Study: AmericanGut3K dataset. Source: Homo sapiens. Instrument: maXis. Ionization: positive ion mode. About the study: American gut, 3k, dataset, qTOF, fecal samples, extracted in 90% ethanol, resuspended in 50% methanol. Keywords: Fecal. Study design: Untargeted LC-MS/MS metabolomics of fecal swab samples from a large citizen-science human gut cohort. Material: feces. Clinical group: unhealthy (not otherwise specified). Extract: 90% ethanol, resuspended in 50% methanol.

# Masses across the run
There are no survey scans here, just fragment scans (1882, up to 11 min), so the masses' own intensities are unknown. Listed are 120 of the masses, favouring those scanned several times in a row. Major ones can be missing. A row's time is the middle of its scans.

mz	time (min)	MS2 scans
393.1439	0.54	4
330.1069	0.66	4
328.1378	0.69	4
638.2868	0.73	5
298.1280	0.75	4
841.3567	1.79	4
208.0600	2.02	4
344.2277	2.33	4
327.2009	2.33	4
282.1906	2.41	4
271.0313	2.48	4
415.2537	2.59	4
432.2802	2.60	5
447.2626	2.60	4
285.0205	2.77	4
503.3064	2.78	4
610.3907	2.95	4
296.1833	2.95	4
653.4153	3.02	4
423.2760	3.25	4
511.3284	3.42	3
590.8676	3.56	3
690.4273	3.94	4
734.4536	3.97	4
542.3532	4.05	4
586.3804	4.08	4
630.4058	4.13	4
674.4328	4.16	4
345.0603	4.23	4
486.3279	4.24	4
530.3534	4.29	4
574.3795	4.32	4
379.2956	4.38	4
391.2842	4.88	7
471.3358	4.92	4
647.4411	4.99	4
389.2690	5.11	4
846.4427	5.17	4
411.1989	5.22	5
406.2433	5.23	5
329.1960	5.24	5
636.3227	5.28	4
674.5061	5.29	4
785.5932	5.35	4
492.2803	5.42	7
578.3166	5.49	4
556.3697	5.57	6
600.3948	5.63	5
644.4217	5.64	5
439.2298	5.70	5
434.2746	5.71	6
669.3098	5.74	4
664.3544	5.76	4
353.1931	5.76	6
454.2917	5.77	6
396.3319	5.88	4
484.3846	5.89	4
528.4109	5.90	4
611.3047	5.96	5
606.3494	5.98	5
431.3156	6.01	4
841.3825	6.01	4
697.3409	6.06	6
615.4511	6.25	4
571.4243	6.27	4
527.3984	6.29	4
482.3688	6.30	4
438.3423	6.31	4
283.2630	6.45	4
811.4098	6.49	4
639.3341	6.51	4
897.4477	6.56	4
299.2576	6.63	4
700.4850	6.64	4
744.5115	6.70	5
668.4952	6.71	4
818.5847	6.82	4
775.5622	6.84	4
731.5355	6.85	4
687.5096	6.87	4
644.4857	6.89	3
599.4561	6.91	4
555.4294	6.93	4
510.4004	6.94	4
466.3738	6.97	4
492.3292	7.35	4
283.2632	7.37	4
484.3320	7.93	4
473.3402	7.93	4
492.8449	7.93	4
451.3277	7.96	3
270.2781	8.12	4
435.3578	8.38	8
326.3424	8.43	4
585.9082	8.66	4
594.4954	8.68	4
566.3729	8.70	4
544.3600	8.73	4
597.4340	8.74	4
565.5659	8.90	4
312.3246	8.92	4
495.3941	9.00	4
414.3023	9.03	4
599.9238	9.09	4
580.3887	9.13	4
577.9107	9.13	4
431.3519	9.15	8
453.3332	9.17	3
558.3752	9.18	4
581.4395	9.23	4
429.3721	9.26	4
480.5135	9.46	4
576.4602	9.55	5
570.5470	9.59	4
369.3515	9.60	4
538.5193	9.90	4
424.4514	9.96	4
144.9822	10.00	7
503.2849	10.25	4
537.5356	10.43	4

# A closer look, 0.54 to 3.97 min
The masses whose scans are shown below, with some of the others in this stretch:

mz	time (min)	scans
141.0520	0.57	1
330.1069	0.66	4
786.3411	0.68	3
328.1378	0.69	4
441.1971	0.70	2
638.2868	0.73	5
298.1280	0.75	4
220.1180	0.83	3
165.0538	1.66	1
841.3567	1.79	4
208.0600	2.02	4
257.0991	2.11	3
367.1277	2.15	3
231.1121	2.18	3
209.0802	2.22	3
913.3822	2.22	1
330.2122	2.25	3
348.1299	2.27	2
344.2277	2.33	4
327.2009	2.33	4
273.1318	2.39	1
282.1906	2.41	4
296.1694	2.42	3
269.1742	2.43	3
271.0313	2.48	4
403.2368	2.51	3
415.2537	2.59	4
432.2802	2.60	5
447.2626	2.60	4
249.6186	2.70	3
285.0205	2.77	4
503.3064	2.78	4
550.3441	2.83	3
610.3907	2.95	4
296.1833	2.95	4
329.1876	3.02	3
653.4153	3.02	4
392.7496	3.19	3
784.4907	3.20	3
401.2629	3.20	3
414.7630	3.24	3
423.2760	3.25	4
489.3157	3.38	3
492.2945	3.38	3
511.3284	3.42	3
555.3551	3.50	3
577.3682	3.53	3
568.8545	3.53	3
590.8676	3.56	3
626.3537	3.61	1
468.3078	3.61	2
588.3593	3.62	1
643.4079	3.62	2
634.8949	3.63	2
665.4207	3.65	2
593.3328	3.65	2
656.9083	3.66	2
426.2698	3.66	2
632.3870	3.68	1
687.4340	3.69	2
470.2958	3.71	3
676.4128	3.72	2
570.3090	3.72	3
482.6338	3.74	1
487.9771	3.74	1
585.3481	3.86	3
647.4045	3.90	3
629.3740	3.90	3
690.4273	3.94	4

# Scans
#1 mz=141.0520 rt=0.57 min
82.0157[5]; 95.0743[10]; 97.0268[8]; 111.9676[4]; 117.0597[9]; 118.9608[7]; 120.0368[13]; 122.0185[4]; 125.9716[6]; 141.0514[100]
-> Tentative composition C5H10NaO3+. This ion alone may not settle the call.

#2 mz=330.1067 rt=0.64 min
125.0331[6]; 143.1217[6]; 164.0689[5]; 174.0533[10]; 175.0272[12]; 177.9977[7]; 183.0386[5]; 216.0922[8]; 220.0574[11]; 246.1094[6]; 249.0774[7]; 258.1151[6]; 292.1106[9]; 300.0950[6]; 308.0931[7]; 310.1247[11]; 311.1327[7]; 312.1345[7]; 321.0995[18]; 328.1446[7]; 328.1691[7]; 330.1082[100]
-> Losses from the precursor: CH2O to 300.0950. No confident formula. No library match.

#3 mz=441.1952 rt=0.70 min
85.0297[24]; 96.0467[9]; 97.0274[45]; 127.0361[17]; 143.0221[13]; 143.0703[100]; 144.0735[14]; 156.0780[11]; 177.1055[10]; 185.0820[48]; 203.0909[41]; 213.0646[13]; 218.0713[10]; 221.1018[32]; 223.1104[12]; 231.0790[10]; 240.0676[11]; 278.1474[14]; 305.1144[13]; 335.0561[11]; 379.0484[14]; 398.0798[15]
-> Tentative composition C18H33O12+.
Peak formulas, by exact mass:
97.0274: C5H5O2+
143.0703: C7H11O3+
203.0909: C9H15O5+
221.1018: C9H17O6+
223.1104: C16H15O+
231.0790: C17H11O+

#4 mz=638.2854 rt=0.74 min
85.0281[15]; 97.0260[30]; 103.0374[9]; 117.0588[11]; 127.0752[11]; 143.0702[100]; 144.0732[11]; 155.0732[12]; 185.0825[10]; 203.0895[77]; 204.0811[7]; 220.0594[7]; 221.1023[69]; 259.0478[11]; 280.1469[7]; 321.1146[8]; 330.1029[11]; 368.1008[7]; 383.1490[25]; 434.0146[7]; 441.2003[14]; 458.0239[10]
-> Small ions: 143.0702 C7H11O3+, 85.0281 C4H5O2+. No confident formula. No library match.

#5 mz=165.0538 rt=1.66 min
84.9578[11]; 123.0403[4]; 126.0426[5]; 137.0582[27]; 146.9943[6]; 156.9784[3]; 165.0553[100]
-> Tentative composition C9H9O3+. This scan alone may not settle the call.

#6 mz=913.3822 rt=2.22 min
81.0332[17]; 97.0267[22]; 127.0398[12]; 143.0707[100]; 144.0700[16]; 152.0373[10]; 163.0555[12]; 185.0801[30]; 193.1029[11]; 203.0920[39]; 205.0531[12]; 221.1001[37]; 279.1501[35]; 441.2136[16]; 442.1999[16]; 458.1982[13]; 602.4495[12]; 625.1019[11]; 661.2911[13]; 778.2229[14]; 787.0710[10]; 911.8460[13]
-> Small ions: 143.0707 C7H11O3+. No confident formula. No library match.

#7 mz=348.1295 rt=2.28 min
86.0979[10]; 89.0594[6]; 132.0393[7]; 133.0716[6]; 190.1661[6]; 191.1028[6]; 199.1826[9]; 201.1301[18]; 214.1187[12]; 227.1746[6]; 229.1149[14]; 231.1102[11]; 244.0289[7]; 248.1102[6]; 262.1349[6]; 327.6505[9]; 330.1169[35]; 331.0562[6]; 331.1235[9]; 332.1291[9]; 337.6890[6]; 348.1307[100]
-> Losses from the precursor: H2O to 330.1169. Small ions: 89.0594 C4H9O2+. No confident formula. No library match.

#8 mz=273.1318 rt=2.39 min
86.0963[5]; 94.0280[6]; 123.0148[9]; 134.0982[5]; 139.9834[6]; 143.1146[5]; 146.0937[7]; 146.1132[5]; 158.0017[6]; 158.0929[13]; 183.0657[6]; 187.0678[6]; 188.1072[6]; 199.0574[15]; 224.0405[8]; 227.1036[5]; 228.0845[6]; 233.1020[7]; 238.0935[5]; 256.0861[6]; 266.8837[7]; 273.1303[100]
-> Losses from the precursor: H2O + NH3 to 238.0935. Small ions: 86.0963 C5H12N+. No confident formula. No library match.

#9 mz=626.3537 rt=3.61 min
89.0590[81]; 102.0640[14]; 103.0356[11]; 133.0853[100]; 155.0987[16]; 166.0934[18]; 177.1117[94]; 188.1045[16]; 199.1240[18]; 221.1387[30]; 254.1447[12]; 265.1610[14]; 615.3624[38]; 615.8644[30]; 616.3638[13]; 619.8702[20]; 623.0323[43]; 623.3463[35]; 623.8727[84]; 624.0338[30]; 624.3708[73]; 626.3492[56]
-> Tentative composition C30H53NNaO11+. This ion alone may not settle the call.

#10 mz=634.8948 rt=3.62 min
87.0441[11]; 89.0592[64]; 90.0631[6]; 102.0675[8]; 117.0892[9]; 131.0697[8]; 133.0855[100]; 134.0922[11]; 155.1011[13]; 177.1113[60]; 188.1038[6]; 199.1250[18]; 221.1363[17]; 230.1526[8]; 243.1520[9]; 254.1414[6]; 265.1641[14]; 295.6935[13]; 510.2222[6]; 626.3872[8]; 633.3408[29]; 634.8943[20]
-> Small ions: 89.0592 C4H9O2+, 87.0441 C4H7O2+. No confident formula. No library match.

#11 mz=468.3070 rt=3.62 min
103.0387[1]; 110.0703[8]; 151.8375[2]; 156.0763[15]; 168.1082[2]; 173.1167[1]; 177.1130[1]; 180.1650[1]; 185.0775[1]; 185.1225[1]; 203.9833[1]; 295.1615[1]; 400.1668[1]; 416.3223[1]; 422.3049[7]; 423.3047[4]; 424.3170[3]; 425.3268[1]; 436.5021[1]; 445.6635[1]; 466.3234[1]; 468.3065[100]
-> Tentative composition C24H42N3O6+. Likely class: Carboxylic acids and derivatives.
Peak formulas, by exact mass:
103.0387: C4H7O3+
110.0703: C5H8N3+
156.0763: C6H10N3O2+
173.1167: C9H17O3+
185.0775: C4H13N2O6+
424.3170: C23H42N3O4+ loss of CO2
468.3065: C24H42N3O6+ precursor

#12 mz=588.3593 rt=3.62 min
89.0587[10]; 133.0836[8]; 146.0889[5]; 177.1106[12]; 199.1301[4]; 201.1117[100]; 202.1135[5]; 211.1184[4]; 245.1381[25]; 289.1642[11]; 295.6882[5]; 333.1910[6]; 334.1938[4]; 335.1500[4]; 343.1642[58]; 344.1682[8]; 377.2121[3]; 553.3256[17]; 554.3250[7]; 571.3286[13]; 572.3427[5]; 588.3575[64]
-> Ion C26H54NO13+, likely [M+NH4]+ of C26H50O13; structure open. This scan alone may not settle the call.
Peak formulas, by exact mass:
89.0587: C4H9O2+
201.1117: C10H17O4+
245.1381: C12H21O5+
289.1642: C14H25O6+
571.3286: C26H51O13+ loss of NH3
588.3575: C26H54NO13+ precursor
Candidates for C26H50O13 [M+NH4]+, with the chance of each:
O=C(CCCCCCC(=O)OCCOCCOCCOCCOCCO)OCCOCCOCCOCCO (in silico) 0.15
not listed 0.85

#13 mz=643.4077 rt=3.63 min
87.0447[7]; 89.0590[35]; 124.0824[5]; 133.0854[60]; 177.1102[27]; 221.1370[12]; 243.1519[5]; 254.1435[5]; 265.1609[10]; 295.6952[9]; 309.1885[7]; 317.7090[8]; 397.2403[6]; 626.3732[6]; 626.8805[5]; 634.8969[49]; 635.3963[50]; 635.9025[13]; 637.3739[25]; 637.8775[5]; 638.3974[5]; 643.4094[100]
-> Small ions: 89.0590 C4H9O2+, 87.0447 C4H7O2+. No confident formula. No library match.

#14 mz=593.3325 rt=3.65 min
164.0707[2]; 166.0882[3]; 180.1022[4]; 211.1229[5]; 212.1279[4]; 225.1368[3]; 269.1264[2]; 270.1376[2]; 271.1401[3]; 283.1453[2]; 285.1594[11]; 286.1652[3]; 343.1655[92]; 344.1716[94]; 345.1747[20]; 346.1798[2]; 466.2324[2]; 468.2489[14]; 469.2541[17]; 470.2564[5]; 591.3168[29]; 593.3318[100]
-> Ion C33H45N4O6+, likely [M+H]+ of C33H44N4O6; structure open.
Peak formulas, by exact mass:
180.1022: C10H14NO2+
211.1229: C14H15N2+
285.1594: C17H21N2O2+
343.1655: C19H23N2O4+
344.1716: C19H24N2O4+•
468.2489: C26H34N3O5+
469.2541: C26H35N3O5+•
593.3318: C33H45N4O6+ precursor
Candidates for C33H44N4O6 [M+H]+, with the chance of each:
CCC1=C(C)C(=O)NC1CC1=NC(=Cc2[nH]c(CC3NC(=O)C(CC)C3C)c(C)c2CCC(=O)O)C(CCC(=O)O)=C1C (in silico) 0.12
CCC=C(C)C(Cc1[nH]c(C=C2N=C(CC3NC(=O)C(C)=C3CC)C(C)=C2CCC(=O)O)c(CCC(=O)O)c1C)NC=O 0.04
not listed 0.84

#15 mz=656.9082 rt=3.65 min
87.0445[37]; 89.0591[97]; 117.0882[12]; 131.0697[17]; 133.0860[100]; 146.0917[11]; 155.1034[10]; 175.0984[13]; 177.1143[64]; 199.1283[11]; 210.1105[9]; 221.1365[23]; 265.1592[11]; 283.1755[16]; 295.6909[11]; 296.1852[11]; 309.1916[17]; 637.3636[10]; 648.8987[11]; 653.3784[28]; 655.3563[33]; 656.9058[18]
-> Small ions: 146.0917 C5H12N3O2+, 133.0860 C6H13O3+, 89.0591 C4H9O2+, 87.0445 C4H7O2+. No confident formula. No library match.

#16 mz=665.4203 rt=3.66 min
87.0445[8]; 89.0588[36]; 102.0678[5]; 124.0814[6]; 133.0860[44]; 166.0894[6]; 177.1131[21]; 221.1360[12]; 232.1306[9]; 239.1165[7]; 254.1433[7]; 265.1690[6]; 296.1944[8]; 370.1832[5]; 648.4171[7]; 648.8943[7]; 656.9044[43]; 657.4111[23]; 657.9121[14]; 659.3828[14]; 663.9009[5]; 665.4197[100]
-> Tentative composition C32H66KO11+. This scan alone may not settle the call.

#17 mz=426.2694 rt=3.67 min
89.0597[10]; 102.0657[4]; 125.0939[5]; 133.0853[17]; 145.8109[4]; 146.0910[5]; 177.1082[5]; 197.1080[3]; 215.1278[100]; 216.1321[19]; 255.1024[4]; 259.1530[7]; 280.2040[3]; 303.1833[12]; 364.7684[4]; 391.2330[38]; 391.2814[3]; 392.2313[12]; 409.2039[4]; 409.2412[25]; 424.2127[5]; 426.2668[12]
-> Tentative composition C19H40NO9+. This scan alone may not settle the call.
Peak formulas, by exact mass:
89.0597: C4H9O2+
133.0853: C6H13O3+
215.1278: C11H19O4+
391.2330: C19H35O8+ loss of H2O + NH3
409.2412: C19H37O9+ loss of NH3
426.2668: C19H40NO9+ precursor
Candidates for C19H36O9 [M+NH4]+, with the chance of each:
O=C(O)CCCCCCCC(=O)OCCOCCOCCOCCOCCO (in silico) 0.13
not listed 0.87

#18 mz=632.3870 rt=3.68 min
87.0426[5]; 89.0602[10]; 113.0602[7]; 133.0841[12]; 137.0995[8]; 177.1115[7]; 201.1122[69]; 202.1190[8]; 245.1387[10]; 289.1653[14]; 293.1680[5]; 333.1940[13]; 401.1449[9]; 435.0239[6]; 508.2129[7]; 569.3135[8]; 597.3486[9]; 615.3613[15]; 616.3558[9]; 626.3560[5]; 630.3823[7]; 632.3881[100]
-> Ion C28H58NO14+, likely [M+NH4]+ of C28H54O14; structure open. This scan alone may not settle the call.
Peak formulas, by exact mass:
89.0602: C4H9O2+
113.0602: C6H9O2+
201.1122: C10H17O4+
245.1387: C12H21O5+
289.1653: C14H25O6+
333.1940: C19H27NO4+•
569.3135: C26H49O13+
597.3486: C28H53O13+ loss of H2O + NH3
615.3613: C28H55O14+ loss of NH3
616.3558: C27H54NO14+ loss of CH4
632.3881: C28H58NO14+ precursor
Candidates for C28H54O14 [M+NH4]+, with the chance of each:
O=C(CCCCCCC(=O)OCCOCCOCCOCCOCCO)OCCOCCOCCOCCOCCO (in silico) 0.10
O=C(O)CCCCCCC(=O)OCCOCCOCCOCCOCCOCCOCCOCCOCCOCCO (in silico) 0.04
not listed 0.86

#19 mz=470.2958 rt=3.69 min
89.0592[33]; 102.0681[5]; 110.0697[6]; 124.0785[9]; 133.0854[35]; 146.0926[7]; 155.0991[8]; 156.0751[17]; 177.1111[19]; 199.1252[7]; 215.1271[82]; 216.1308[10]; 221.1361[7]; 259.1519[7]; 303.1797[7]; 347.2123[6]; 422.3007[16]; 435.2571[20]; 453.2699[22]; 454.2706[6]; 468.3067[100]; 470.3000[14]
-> Ion C21H44NO10+, likely [M+NH4]+ of C21H40O10; structure open.
Peak formulas, by exact mass:
89.0592: C4H9O2+
133.0854: C6H13O3+
215.1271: C11H19O4+
435.2571: C21H39O9+ loss of H2O + NH3
453.2699: C21H41O10+ loss of NH3
470.3000: C21H44NO10+ precursor
Candidates for C21H40O10 [M+NH4]+, with the chance of each:
O=C(O)CCCCCCCC(=O)OCCOCCOCCOCCOCCOCCO (in silico) 0.13
not listed 0.87

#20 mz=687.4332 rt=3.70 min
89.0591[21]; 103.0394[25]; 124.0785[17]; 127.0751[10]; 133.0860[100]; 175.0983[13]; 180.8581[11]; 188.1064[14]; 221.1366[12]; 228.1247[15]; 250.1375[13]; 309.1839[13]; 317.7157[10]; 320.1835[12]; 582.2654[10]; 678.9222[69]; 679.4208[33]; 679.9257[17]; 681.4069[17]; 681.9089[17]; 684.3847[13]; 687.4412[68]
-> Small ions: 133.0860 C6H13O3+, 103.0394 C4H7O3+, 89.0591 C4H9O2+. No confident formula. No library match.

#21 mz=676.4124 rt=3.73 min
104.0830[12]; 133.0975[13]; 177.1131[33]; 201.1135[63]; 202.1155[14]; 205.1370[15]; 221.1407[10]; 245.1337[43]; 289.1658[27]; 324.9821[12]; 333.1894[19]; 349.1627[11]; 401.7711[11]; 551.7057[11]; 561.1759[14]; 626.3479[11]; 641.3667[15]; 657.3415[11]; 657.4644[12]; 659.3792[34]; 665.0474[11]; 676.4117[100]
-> Tentative composition C30H62NO15+. This ion alone may not settle the call.

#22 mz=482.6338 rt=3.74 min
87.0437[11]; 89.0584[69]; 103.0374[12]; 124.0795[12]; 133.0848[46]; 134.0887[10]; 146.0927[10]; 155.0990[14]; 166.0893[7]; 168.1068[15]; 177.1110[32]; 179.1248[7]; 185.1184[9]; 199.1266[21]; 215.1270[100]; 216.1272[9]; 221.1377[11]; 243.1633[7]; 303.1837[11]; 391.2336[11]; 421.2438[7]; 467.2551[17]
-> Small ions: 87.0437 C4H7O2+. No confident formula. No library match.

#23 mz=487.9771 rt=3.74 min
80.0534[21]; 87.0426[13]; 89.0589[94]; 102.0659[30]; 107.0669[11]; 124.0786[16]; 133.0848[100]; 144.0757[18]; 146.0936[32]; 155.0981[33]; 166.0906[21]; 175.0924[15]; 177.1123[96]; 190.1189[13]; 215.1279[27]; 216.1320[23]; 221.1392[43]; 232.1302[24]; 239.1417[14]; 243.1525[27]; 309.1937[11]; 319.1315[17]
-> Small ions: 144.0757 C5H10N3O2+, 89.0589 C4H9O2+. No confident formula. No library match.

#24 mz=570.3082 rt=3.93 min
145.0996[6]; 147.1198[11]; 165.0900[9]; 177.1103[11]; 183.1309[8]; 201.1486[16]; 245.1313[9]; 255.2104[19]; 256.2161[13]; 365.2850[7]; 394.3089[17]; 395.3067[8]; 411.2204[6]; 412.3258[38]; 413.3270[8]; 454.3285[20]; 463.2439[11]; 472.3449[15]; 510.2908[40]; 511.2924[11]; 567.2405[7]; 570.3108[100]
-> Tentative composition C29H48NO8S+. This scan alone may not settle the call.

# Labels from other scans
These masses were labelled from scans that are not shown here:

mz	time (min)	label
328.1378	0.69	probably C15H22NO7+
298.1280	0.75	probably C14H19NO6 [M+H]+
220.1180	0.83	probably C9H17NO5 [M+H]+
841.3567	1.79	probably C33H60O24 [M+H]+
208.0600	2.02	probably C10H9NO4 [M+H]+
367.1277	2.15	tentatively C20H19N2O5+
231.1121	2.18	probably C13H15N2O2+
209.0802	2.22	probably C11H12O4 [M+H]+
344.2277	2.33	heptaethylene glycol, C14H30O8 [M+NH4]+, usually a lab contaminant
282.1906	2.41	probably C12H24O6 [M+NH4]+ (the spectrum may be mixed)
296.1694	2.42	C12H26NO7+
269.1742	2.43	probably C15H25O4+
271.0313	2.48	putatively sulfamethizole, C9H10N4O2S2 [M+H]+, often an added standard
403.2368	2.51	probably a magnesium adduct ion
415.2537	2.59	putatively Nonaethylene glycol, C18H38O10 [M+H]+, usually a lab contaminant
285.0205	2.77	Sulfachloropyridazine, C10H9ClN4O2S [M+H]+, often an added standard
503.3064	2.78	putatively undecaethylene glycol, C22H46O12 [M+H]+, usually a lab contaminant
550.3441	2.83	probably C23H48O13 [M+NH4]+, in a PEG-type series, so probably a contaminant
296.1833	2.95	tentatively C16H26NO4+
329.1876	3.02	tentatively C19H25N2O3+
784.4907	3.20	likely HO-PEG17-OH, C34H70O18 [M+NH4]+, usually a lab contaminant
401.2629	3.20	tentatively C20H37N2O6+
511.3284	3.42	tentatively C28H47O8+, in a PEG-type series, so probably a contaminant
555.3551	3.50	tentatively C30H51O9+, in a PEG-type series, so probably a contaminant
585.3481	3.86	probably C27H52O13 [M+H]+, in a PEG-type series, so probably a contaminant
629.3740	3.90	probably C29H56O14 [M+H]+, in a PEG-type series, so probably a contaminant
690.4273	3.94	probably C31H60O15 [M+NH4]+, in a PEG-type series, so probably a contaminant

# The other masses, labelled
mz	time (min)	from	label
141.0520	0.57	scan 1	tentatively C5H10NaO3+
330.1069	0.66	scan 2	unlabelled
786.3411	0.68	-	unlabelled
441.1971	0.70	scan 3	tentatively C18H33O12+
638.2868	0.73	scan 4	unlabelled
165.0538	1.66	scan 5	tentatively C9H9O3+
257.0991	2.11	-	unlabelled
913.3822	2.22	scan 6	unlabelled
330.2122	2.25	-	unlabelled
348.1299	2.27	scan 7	unlabelled
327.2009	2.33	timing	probably [M+H]+ of the molecule that gives 344.2277 (heptaethylene glycol), usually a lab contaminant
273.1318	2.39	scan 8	unlabelled
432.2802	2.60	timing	probably [M+NH4]+ of the molecule that gives 415.2537 (putatively Nonaethylene glycol), usually a lab contaminant
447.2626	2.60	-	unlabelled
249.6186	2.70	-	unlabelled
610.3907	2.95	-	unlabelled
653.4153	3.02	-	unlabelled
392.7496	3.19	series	likely an ethoxylated polymer, in a series with steps of C2H4O
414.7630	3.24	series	likely an ethoxylated polymer, in a series with steps of C2H4O
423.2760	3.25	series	likely an ethoxylated polymer, in a series with steps of C2H4O
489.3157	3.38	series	likely an ethoxylated polymer, in a series with steps of C2H4O
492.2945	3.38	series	likely an ethoxylated polymer, in a series with steps of C2H4O
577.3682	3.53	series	likely an ethoxylated polymer, in a series with steps of C2H4O
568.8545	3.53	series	likely an ethoxylated polymer, in a series with steps of C2H4O
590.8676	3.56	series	likely an ethoxylated polymer, in a series with steps of C2H4O
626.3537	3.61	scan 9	tentatively C30H53NNaO11+
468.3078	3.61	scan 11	tentatively C24H42N3O6+
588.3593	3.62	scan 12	probably C26H50O13 [M+NH4]+, in a PEG-type series, so probably a contaminant
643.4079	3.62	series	likely an ethoxylated polymer, in a series with steps of C2H4O
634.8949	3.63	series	likely an ethoxylated polymer, in a series with steps of C2H4O
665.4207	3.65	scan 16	tentatively C32H66KO11+, in a PEG-type series, so probably a contaminant
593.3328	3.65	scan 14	probably C33H44N4O6 [M+H]+
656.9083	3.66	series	likely an ethoxylated polymer, in a series with steps of C2H4O
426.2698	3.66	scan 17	tentatively C19H40NO9+
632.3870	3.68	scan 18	probably C28H54O14 [M+NH4]+, in a PEG-type series, so probably a contaminant
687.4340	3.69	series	likely an ethoxylated polymer, in a series with steps of C2H4O
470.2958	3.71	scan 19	probably C21H40O10 [M+NH4]+
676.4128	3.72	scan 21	tentatively C30H62NO15+, in a PEG-type series, so probably a contaminant
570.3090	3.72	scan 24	tentatively C29H48NO8S+
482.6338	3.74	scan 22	unlabelled
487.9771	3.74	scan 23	unlabelled
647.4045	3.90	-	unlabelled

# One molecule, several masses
- At 2.33 min, 2 masses probably come from one molecule, heptaethylene glycol (C14H30O8), usually a lab contaminant: 344.2277 [M+NH4]+ and 327.2009 [M+H]+.
- At 2.59 min, 2 masses probably come from one molecule, putatively Nonaethylene glycol (C18H38O10), usually a lab contaminant: 415.2537 [M+H]+ and 432.2802 [M+NH4]+.